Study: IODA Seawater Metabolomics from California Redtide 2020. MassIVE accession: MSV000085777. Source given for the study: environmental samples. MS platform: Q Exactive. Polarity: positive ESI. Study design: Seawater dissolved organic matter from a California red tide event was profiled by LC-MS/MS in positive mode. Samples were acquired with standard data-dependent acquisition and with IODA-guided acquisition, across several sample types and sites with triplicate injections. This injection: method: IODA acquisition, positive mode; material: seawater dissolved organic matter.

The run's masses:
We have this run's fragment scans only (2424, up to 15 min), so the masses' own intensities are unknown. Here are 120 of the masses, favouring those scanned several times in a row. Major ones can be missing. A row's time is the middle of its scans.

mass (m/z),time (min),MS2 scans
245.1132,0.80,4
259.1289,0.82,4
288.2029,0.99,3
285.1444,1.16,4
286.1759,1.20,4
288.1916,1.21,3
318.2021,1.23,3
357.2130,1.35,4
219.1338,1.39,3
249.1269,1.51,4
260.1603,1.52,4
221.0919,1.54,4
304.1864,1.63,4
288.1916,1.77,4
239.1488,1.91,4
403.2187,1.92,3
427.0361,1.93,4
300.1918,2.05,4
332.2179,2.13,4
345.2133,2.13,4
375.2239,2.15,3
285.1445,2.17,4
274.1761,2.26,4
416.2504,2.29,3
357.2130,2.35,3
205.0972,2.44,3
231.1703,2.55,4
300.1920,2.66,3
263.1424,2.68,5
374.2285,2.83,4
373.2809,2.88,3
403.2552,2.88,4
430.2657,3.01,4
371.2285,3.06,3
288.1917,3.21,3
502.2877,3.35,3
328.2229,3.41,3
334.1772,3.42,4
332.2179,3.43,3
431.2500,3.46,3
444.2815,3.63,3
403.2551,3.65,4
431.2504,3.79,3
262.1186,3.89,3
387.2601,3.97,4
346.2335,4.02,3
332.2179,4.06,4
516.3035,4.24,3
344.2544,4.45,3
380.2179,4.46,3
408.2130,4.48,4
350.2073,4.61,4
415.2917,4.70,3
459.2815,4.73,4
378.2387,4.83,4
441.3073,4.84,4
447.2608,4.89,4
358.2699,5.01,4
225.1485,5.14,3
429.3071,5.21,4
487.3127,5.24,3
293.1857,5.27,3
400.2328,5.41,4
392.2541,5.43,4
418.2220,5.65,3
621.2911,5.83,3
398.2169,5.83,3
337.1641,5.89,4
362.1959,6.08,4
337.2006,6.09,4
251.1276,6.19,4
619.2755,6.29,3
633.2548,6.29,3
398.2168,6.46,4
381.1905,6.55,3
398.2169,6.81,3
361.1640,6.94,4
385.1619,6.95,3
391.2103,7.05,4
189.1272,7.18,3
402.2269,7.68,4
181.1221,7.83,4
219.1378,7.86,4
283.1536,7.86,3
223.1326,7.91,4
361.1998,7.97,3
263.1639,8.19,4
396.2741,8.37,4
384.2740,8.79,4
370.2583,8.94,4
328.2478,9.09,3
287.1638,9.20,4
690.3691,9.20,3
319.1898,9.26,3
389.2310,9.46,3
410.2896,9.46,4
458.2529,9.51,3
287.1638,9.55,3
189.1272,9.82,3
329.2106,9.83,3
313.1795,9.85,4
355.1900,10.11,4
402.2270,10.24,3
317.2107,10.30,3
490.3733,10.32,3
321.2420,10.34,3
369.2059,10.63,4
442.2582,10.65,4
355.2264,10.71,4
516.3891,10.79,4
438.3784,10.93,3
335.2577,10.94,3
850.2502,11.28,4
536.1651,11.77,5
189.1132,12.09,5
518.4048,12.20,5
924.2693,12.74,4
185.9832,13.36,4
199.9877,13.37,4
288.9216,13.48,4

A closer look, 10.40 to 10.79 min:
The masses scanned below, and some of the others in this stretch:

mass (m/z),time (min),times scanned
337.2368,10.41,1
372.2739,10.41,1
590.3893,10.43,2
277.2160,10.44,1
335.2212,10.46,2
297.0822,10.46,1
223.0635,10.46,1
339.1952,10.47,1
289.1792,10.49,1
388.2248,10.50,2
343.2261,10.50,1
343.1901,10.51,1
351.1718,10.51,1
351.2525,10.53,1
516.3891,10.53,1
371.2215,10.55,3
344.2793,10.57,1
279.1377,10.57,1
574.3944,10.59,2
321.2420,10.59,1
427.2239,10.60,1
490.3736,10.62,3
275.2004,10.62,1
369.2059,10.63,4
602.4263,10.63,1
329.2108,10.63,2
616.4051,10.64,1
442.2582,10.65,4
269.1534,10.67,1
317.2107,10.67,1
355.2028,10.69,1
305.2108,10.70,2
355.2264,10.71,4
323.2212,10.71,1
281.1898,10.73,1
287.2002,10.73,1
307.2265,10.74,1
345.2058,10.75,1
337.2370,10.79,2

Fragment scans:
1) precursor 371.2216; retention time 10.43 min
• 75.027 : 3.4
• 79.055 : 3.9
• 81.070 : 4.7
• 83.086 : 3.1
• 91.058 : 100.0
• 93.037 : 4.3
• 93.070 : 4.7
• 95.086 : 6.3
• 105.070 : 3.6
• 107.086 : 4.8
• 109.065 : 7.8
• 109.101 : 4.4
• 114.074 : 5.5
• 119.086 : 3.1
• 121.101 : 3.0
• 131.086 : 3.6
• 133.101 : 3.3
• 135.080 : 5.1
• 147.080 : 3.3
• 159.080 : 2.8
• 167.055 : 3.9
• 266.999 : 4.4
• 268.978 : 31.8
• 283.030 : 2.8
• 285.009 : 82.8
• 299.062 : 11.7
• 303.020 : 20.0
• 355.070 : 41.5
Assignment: Reads as siloxane background ion. Estimated probability 0.95.

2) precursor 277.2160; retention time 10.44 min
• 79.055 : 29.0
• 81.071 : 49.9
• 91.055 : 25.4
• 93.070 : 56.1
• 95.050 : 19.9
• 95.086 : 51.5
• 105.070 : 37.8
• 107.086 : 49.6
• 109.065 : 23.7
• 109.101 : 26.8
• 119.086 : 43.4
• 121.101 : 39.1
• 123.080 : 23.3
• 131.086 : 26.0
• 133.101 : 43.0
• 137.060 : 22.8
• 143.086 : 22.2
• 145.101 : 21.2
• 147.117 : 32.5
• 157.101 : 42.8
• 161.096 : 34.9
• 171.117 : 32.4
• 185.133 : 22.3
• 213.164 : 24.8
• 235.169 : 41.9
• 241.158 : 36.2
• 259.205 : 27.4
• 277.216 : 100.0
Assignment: Ion formula C18H29O2+; adduct and structure open. Estimated probability 1.00.
Assigned peaks:
79.055 = C6H7+
81.071 = C6H9+
91.055 = C7H7+
93.070 = C7H9+
95.050 = C6H7O+
95.086 = C7H11+
105.070 = C8H9+
107.086 = C8H11+
109.065 = C7H9O+
109.101 = C8H13+
119.086 = C9H11+
121.101 = C9H13+
123.080 = C8H11O+
131.086 = C10H11+
137.060 = C8H9O2+
143.086 = C11H11+
147.117 = C11H15+
161.096 = C11H13O+
213.164 = C16H21+
235.169 = C15H23O2+ (loss of C3H6)
259.205 = C18H27O+ (loss of H2O)
277.216 = precursor

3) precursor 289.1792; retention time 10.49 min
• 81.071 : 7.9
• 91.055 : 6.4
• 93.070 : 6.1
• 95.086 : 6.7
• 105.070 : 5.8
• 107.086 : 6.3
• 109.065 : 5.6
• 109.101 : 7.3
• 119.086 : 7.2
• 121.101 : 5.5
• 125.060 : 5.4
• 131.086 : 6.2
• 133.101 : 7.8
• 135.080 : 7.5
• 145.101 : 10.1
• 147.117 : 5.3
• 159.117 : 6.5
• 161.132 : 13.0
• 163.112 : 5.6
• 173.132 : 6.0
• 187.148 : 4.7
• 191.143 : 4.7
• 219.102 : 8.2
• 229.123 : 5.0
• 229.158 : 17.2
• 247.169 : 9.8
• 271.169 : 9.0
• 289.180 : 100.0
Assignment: Level 3: related to the [M+H]+ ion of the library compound, CC(=O)OCC(=CC(=O)O)CCC1=C(C)CC(=O)C2C(C)(C)CCCC12C, with -C4H8O2 (-88.0524 Da). Likely C18H24O3, observed as [M+H]+. Treat the relationship as a lead only.
Assigned peaks:
81.071 = C6H9+
91.055 = C7H7+
93.070 = C7H9+
95.086 = C7H11+
105.070 = C8H9+
107.086 = C8H11+
109.065 = C7H9O+
109.101 = C8H13+
119.086 = C9H11+
121.101 = C9H13+
131.086 = C10H11+
135.080 = C9H11O+
147.117 = C11H15+
159.117 = C12H15+
161.132 = C12H17+
163.112 = C11H15O+
173.132 = C13H17+
187.148 = C14H19+
229.123 = C15H17O2+ (loss of C3H8O)
229.158 = C16H21O+ (loss of C2H4O2)
289.180 = precursor

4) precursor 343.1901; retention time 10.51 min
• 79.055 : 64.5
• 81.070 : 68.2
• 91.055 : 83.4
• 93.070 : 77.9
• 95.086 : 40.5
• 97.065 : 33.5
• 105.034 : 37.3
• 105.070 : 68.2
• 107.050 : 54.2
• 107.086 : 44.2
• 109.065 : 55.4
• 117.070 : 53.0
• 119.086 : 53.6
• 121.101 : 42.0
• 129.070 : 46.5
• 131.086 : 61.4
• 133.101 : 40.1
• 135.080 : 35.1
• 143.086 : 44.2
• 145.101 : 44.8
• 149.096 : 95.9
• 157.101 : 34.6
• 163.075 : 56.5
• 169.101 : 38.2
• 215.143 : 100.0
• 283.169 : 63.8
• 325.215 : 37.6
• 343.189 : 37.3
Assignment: Ion formula C21H27O4+; adduct and structure open. Estimated probability 1.00.
Assigned peaks:
79.055 = C6H7+
81.070 = C6H9+
91.055 = C7H7+
93.070 = C7H9+
95.086 = C7H11+
97.065 = C6H9O+
105.034 = C7H5O+
105.070 = C8H9+
107.050 = C7H7O+
107.086 = C8H11+
109.065 = C7H9O+
117.070 = C9H9+
119.086 = C9H11+
121.101 = C9H13+
129.070 = C10H9+
131.086 = C10H11+
135.080 = C9H11O+
143.086 = C11H11+
149.096 = C10H13O+
157.101 = C12H13+
163.075 = C10H11O2+
169.101 = C13H13+
215.143 = C15H19O+
283.169 = C19H23O2+ (loss of C2H4O2)
343.189 = precursor

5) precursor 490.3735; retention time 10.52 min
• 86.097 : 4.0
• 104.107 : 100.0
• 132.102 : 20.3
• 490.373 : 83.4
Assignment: Likely LDGCC 16:0, CCCCCCCCCCCCCCCC(=O)OCC(O)COC(OCC[N+](C)(C)C)C(=O)[O-] or a close isomer (C26H51NO7, [M+H]+). Estimated probability 0.84.
Assigned peaks:
104.107 = C5H14NO+
132.102 = C6H14NO2+
490.373 = precursor

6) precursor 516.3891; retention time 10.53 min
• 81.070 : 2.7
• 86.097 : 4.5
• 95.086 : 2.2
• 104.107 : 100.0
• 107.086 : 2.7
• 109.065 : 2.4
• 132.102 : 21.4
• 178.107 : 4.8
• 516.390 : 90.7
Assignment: [M+H]+ of C28H53NO7; a weak lead is LDGCC 18:1, CCCCCCCCC=CCCCCCCCC(=O)OCC(O)COC(OCC[N+](C)(C)C)C(=O)[O-] or something close to it. Estimated probability 0.61.
Assigned peaks:
86.097 = C5H12N+
104.107 = C5H14NO+
132.102 = C6H14NO2+
178.107 = C7H16NO4+
516.390 = precursor

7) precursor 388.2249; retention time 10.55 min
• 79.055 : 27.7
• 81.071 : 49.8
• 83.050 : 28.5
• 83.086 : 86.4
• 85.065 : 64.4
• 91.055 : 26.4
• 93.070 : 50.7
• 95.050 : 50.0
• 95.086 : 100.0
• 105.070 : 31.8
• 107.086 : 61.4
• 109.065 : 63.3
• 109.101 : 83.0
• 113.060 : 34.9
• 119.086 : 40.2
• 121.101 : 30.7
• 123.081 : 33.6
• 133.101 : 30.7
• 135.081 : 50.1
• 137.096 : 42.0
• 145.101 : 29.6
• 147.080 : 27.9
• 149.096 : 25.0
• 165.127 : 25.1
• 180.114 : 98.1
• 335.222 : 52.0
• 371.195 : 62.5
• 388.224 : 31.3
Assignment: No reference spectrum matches. Formula candidates: C20H35ClNO4+ 0.09. Low-mass fragments fit 165.127 C11H17O+, 149.096 C10H13O+, 137.096 C9H13O+, 135.081 C9H11O+, 123.081 C8H11O+, 121.101 C9H13+, 119.086 C9H11+, 113.060 C6H9O2+, 109.101 C8H13+, 109.065 C7H9O+, 107.086 C8H11+, 105.070 C8H9+, 95.086 C7H11+, 95.050 C6H7O+, 93.070 C7H9+, 91.055 C7H7+, 85.065 C5H9O+, 83.086 C6H11+, 83.050 C5H7O+, 81.071 C6H9+, 79.055 C6H7+.

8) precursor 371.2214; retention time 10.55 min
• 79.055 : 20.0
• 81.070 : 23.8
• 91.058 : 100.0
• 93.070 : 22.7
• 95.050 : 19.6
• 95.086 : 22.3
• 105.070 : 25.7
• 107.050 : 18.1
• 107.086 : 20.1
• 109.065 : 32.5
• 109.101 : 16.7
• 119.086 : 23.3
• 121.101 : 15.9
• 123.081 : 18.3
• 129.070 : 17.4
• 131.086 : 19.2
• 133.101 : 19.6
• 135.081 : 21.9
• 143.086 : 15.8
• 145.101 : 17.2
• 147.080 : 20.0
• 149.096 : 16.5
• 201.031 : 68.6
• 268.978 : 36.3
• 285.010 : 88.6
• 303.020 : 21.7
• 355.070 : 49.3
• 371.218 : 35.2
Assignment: Ion formula C23H31O4+; adduct and structure open. Estimated probability 0.98.
Assigned peaks:
79.055 = C6H7+
81.070 = C6H9+
93.070 = C7H9+
95.050 = C6H7O+
95.086 = C7H11+
105.070 = C8H9+
107.050 = C7H7O+
107.086 = C8H11+
109.065 = C7H9O+
109.101 = C8H13+
119.086 = C9H11+
121.101 = C9H13+
123.081 = C8H11O+
129.070 = C10H9+
131.086 = C10H11+
135.081 = C9H11O+
143.086 = C11H11+
149.096 = C10H13O+
371.218 = precursor

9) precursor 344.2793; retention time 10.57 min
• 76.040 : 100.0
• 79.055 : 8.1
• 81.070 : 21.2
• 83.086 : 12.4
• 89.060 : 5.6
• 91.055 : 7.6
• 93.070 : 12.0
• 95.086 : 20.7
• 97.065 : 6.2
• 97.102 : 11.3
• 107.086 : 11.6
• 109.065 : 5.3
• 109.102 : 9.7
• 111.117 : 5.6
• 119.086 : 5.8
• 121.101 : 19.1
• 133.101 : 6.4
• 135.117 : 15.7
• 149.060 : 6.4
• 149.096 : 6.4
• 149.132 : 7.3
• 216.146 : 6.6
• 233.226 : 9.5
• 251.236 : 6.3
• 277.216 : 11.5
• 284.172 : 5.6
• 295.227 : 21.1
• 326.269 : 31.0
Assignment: Ion formula C19H38NO4+; adduct and structure open. Estimated probability 1.00.
Assigned peaks:
76.040 = C2H6NO2+
79.055 = C6H7+
81.070 = C6H9+
83.086 = C6H11+
91.055 = C7H7+
93.070 = C7H9+
95.086 = C7H11+
97.065 = C6H9O+
97.102 = C7H13+
107.086 = C8H11+
109.065 = C7H9O+
109.102 = C8H13+
111.117 = C8H15+
119.086 = C9H11+
121.101 = C9H13+
135.117 = C10H15+
149.060 = C9H9O2+
149.096 = C10H13O+
149.132 = C11H17+
233.226 = C17H29+
251.236 = C17H31O+ (loss of C2H7NO3)
277.216 = C18H29O2+
295.227 = C18H31O3+
326.269 = C19H36NO3+ (loss of H2O)

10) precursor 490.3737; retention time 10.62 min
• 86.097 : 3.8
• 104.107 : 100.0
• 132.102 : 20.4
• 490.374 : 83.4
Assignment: Likely LDGCC 16:0, CCCCCCCCCCCCCCCC(=O)OCC(O)COC(OCC[N+](C)(C)C)C(=O)[O-] or a close isomer (C26H51NO7, [M+H]+). Estimated probability 0.84.
Assigned peaks:
104.107 = C5H14NO+
132.102 = C6H14NO2+
490.374 = precursor

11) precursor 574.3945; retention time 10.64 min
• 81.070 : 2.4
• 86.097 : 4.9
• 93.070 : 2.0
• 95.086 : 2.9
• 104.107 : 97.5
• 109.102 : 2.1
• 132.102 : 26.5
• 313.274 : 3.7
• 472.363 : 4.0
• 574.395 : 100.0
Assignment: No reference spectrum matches. Formula candidates: C30H56NO9+ 0.79. Low-mass fragments fit 132.102 C6H14NO2+, 104.107 C5H14NO+.

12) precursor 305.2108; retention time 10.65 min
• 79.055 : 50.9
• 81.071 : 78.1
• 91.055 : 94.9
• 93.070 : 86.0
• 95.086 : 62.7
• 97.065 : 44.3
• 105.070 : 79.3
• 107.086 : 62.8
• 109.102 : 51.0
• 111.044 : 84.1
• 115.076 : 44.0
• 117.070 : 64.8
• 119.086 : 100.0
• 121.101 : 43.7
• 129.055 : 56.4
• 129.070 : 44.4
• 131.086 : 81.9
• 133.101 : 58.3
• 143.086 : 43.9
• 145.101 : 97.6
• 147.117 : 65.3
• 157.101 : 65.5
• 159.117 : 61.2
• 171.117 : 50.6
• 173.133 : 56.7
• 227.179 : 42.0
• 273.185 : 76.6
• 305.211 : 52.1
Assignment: Tentatively the lipid MG 16:4 (C19H30O4, [M+H-H2O]+). Estimated probability 0.59.
Assigned peaks:
79.055 = C6H7+
81.071 = C6H9+
91.055 = C7H7+
93.070 = C7H9+
95.086 = C7H11+
97.065 = C6H9O+
105.070 = C8H9+
107.086 = C8H11+
109.102 = C8H13+
111.044 = C6H7O2+
115.076 = C6H11O2+
117.070 = C9H9+
119.086 = C9H11+
121.101 = C9H13+
129.055 = C6H9O3+
129.070 = C10H9+
131.086 = C10H11+
143.086 = C11H11+
147.117 = C11H15+
157.101 = C12H13+
159.117 = C12H15+
171.117 = C13H15+
173.133 = C13H17+
227.179 = C17H23+ (loss of C2H6O3)
273.185 = C18H25O2+ (loss of CH4O)
305.211 = precursor

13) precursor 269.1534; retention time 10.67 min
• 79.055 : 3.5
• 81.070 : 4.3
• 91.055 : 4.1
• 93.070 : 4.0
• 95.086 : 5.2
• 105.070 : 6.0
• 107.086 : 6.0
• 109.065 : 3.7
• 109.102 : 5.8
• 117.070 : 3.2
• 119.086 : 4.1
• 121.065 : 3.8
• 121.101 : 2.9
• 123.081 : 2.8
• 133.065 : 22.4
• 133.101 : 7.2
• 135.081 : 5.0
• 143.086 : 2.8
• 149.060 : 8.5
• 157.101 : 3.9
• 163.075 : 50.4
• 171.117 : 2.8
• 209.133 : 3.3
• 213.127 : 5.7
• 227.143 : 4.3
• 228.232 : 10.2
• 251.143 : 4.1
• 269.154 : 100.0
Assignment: Ion formula C18H21O2+; adduct and structure open. Estimated probability 0.97.
Assigned peaks:
79.055 = C6H7+
81.070 = C6H9+
91.055 = C7H7+
93.070 = C7H9+
95.086 = C7H11+
105.070 = C8H9+
107.086 = C8H11+
109.065 = C7H9O+
109.102 = C8H13+
117.070 = C9H9+
119.086 = C9H11+
121.065 = C8H9O+
121.101 = C9H13+
123.081 = C8H11O+
133.065 = C9H9O+
135.081 = C9H11O+
143.086 = C11H11+
149.060 = C9H9O2+
157.101 = C12H13+
163.075 = C10H11O2+
171.117 = C13H15+ (loss of C5H6O2)
209.133 = C16H17+ (loss of C2H4O2)
213.127 = C15H17O+ (loss of C3H4O)
227.143 = C16H19O+ (loss of C2H2O)
251.143 = C18H19O+ (loss of H2O)
269.154 = precursor

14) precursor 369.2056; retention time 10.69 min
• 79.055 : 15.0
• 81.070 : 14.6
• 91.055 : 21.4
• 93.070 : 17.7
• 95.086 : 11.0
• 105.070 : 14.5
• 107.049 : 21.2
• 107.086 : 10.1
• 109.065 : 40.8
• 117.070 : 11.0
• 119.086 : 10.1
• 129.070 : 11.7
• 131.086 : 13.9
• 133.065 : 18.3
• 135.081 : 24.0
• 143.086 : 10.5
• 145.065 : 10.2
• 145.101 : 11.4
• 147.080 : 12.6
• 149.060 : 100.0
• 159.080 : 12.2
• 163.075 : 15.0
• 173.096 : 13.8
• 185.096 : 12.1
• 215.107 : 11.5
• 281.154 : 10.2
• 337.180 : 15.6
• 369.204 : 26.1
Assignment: Ion formula C23H29O4+; adduct and structure open. Estimated probability 0.92.
Assigned peaks:
79.055 = C6H7+
81.070 = C6H9+
91.055 = C7H7+
93.070 = C7H9+
95.086 = C7H11+
105.070 = C8H9+
107.049 = C7H7O+
107.086 = C8H11+
109.065 = C7H9O+
117.070 = C9H9+
119.086 = C9H11+
129.070 = C10H9+
131.086 = C10H11+
133.065 = C9H9O+
135.081 = C9H11O+
143.086 = C11H11+
145.065 = C10H9O+
149.060 = C9H9O2+
159.080 = C11H11O+
163.075 = C10H11O2+
173.096 = C12H13O+
185.096 = C13H13O+
215.107 = C14H15O2+
281.154 = C19H21O2+ (loss of C4H8O2)
337.180 = C22H25O3+ (loss of CH4O)
369.204 = precursor

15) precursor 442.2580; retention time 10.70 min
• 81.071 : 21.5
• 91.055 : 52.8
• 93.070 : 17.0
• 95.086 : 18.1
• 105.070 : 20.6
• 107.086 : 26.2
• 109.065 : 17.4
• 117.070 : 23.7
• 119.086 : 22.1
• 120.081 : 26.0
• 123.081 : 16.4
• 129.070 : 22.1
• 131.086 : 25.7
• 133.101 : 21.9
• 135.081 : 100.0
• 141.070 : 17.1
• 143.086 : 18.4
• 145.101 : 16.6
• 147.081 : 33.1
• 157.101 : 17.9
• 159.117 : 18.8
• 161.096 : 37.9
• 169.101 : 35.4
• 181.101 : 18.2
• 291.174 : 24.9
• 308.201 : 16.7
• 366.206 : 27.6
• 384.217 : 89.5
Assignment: Tentative composition C26H36NO5+. Estimated probability 0.82.
Assigned peaks:
81.071 = C6H9+
91.055 = C7H7+
93.070 = C7H9+
95.086 = C7H11+
105.070 = C8H9+
107.086 = C8H11+
109.065 = C7H9O+
117.070 = C9H9+
119.086 = C9H11+
120.081 = C8H10N+
123.081 = C8H11O+
129.070 = C10H9+
131.086 = C10H11+
135.081 = C9H11O+
141.070 = C11H9+
143.086 = C11H11+
157.101 = C12H13+
159.117 = C12H15+
161.096 = C11H13O+
169.101 = C13H13+
181.101 = C14H13+
291.174 = C21H23O+
308.201 = C21H26NO+
366.206 = C23H28NO3+ (loss of C3H8O2)
384.217 = C23H30NO4+ (loss of C3H6O)

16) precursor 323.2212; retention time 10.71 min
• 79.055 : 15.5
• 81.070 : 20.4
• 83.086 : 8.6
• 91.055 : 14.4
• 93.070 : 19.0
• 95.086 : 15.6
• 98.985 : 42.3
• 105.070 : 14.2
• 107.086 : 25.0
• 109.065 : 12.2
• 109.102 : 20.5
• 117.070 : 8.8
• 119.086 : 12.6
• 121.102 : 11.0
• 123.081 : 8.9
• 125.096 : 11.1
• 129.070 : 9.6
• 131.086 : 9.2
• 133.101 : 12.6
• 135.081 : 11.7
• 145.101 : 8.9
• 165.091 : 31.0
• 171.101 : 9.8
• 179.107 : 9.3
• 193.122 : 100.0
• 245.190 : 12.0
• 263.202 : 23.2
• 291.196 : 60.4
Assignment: C19H31O4+; most likely C19H30O4 as [M+H]+. No structure assigned. Estimated probability 0.93.
Assigned peaks:
79.055 = C6H7+
81.070 = C6H9+
83.086 = C6H11+
91.055 = C7H7+
93.070 = C7H9+
95.086 = C7H11+
105.070 = C8H9+
107.086 = C8H11+
109.065 = C7H9O+
109.102 = C8H13+
117.070 = C9H9+
119.086 = C9H11+
121.102 = C9H13+
123.081 = C8H11O+
125.096 = C8H13O+
129.070 = C10H9+
131.086 = C10H11+
135.081 = C9H11O+
165.091 = C10H13O2+
171.101 = C9H15O3+
179.107 = C11H15O2+
193.122 = C12H17O2+
245.190 = C17H25O+ (loss of C2H6O3)
263.202 = C17H27O2+ (loss of C2H4O2)
291.196 = C18H27O3+ (loss of CH4O)

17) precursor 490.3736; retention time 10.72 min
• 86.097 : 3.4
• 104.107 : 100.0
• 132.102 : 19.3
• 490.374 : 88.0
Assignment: Likely LDGCC 16:0, CCCCCCCCCCCCCCCC(=O)OCC(O)COC(OCC[N+](C)(C)C)C(=O)[O-] or a close isomer (C26H51NO7, [M+H]+). Estimated probability 0.84.
Assigned peaks:
104.107 = C5H14NO+
132.102 = C6H14NO2+
490.374 = precursor

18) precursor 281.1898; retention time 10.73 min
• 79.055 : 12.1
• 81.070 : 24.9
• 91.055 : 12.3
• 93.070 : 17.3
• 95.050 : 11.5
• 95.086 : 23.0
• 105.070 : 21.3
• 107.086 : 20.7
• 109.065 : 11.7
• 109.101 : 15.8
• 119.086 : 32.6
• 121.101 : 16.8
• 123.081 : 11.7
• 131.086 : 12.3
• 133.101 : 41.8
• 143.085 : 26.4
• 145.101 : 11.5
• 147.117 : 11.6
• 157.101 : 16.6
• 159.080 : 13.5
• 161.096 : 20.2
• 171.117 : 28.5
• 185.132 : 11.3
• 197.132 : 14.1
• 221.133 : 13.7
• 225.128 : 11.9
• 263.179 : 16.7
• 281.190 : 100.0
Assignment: Ion formula C20H25O+; adduct and structure open. Estimated probability 1.00.
Assigned peaks:
79.055 = C6H7+
81.070 = C6H9+
91.055 = C7H7+
93.070 = C7H9+
95.050 = C6H7O+
95.086 = C7H11+
105.070 = C8H9+
107.086 = C8H11+
109.065 = C7H9O+
109.101 = C8H13+
119.086 = C9H11+
121.101 = C9H13+
123.081 = C8H11O+
131.086 = C10H11+
143.085 = C11H11+
147.117 = C11H15+
157.101 = C12H13+
159.080 = C11H11O+
161.096 = C11H13O+
171.117 = C13H15+
185.132 = C14H17+ (loss of C6H8O)
197.132 = C15H17+ (loss of C5H8O)
221.133 = C17H17+ (loss of C3H8O)
225.128 = C16H17O+ (loss of C4H8)
263.179 = C20H23+ (loss of H2O)
281.190 = precursor

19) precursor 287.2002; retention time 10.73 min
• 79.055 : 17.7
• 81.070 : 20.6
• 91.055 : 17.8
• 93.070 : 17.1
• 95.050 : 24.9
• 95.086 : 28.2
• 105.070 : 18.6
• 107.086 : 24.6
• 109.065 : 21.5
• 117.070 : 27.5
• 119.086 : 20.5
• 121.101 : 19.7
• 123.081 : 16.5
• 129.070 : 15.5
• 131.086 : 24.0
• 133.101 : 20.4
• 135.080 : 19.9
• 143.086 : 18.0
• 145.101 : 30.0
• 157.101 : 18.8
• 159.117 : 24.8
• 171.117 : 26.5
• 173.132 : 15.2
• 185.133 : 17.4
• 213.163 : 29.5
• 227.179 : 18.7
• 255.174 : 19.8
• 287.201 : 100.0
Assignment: Elutes with scan 12, and the two masses fit one molecule, C19H30O4, as [M+H-H2O]+ there and [M+H-2H2O]+ here. That would make the ion C19H27O2+.
Assigned peaks:
79.055 = C6H7+
81.070 = C6H9+
91.055 = C7H7+
93.070 = C7H9+
95.050 = C6H7O+
95.086 = C7H11+
105.070 = C8H9+
107.086 = C8H11+
109.065 = C7H9O+
117.070 = C9H9+
119.086 = C9H11+
121.101 = C9H13+
123.081 = C8H11O+
129.070 = C10H9+
131.086 = C10H11+
135.080 = C9H11O+
143.086 = C11H11+
157.101 = C12H13+
159.117 = C12H15+
171.117 = C13H15+
173.132 = C13H17+
185.133 = C14H17+
213.163 = C16H21+ (loss of C3H6O2)
227.179 = C17H23+ (loss of C2H4O2)
255.174 = C18H23O+ (loss of CH4O)
287.201 = precursor

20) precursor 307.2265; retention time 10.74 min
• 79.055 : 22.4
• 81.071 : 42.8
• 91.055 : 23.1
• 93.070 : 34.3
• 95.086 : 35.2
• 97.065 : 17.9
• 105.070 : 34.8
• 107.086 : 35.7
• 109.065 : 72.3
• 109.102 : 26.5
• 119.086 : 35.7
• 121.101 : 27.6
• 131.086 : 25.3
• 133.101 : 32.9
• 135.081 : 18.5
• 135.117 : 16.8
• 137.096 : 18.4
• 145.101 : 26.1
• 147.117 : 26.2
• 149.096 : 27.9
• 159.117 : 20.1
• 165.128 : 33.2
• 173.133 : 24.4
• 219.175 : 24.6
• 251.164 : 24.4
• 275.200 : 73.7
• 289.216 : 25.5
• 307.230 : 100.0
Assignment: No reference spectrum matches. Formula: undetermined. Precursor loses H2O to 289.216, CH4O to 275.200, C4H8 to 251.164. Low-mass fragments fit 173.133 C13H17+, 165.128 C11H17O+, 159.117 C12H15+, 149.096 C10H13O+, 147.117 C11H15+, 137.096 C9H13O+, 135.117 C10H15+, 135.081 C9H11O+, 131.086 C10H11+, 121.101 C9H13+, 119.086 C9H11+, 109.102 C8H13+, 109.065 C7H9O+, 107.086 C8H11+, 105.070 C8H9+, 97.065 C6H9O+, 95.086 C7H11+, 93.070 C7H9+, 91.055 C7H7+, 79.055 C6H7+.

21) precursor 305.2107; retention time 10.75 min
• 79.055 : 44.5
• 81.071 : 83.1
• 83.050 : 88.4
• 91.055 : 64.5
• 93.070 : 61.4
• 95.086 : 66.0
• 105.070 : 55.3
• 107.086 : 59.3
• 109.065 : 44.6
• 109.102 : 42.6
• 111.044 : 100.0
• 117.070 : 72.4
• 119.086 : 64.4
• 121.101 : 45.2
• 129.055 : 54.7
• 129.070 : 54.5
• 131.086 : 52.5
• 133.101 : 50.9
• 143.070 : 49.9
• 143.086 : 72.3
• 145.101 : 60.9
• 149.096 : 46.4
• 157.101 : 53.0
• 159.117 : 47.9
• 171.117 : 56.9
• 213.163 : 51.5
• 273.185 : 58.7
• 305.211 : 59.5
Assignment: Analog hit: Norethandrolone | CCC1(O)CCC2C3CCC4=CC(=O)CCC4C3CCC21C | [M+H]+ | delta +1.9793 | +O -CH2. So [M+H]+ of C19H28O3. The link is tentative.
Assigned peaks:
79.055 = C6H7+
81.071 = C6H9+
83.050 = C5H7O+
91.055 = C7H7+
93.070 = C7H9+
95.086 = C7H11+
105.070 = C8H9+
107.086 = C8H11+
109.065 = C7H9O+
109.102 = C8H13+
111.044 = C6H7O2+
117.070 = C9H9+
119.086 = C9H11+
121.101 = C9H13+
129.070 = C10H9+
131.086 = C10H11+
143.086 = C11H11+
149.096 = C10H13O+
157.101 = C12H13+
159.117 = C12H15+
171.117 = C13H15+
213.163 = C16H21+ (loss of C3H8O3)
305.211 = precursor

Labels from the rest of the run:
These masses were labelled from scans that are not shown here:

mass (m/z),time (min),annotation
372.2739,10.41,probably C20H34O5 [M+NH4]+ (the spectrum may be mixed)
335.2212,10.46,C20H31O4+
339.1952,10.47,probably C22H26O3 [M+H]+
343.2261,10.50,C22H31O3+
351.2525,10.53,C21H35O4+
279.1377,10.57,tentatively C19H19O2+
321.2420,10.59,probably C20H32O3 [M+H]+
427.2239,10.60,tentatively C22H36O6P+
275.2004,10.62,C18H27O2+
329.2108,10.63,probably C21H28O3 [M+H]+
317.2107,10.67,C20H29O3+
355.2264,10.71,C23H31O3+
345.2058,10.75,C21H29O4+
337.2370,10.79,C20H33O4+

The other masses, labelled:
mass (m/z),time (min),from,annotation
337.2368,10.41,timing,probably [M+H-H2O]+ of the molecule that gives 372.2739 (C20H34O5)
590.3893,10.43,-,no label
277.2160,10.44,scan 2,C18H29O2+
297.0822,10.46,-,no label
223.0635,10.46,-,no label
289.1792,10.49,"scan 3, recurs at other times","probably C18H24O3 [M+H]+ (perhaps background, or a peak's tail)"
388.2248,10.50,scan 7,no label
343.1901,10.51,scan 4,C21H27O4+
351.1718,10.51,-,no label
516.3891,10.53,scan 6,"tentatively LDGCC 18:1 or an isomer, C28H53NO7 [M+H]+"
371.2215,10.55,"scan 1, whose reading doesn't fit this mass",no label
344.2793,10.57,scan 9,C19H38NO4+
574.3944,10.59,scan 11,no label
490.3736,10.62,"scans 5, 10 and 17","likely LDGCC 16:0 or an isomer, C26H51NO7 [M+H]+"
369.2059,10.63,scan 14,C23H29O4+
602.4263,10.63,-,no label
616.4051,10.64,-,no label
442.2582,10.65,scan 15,tentatively C26H36NO5+
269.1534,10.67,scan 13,C18H21O2+
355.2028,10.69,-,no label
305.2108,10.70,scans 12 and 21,"tentatively MG 16:4, C19H30O4 [M+H-H2O]+"
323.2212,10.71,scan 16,probably C19H30O4 [M+H]+
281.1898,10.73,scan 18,C20H25O+
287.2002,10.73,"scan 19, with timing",probably [M+H-2H2O]+ of the molecule that gives 305.2108 (tentatively MG 16:4)
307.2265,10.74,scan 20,no label

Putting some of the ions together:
- At 10.41 min, 2 masses probably come from one molecule, C20H34O5: 372.2739 [M+NH4]+ and 337.2368 [M+H-H2O]+.
- At 10.70 min, 2 masses probably come from one molecule, tentatively MG 16:4 (C19H30O4): 305.2108 [M+H-H2O]+ and 287.2002 [M+H-2H2O]+.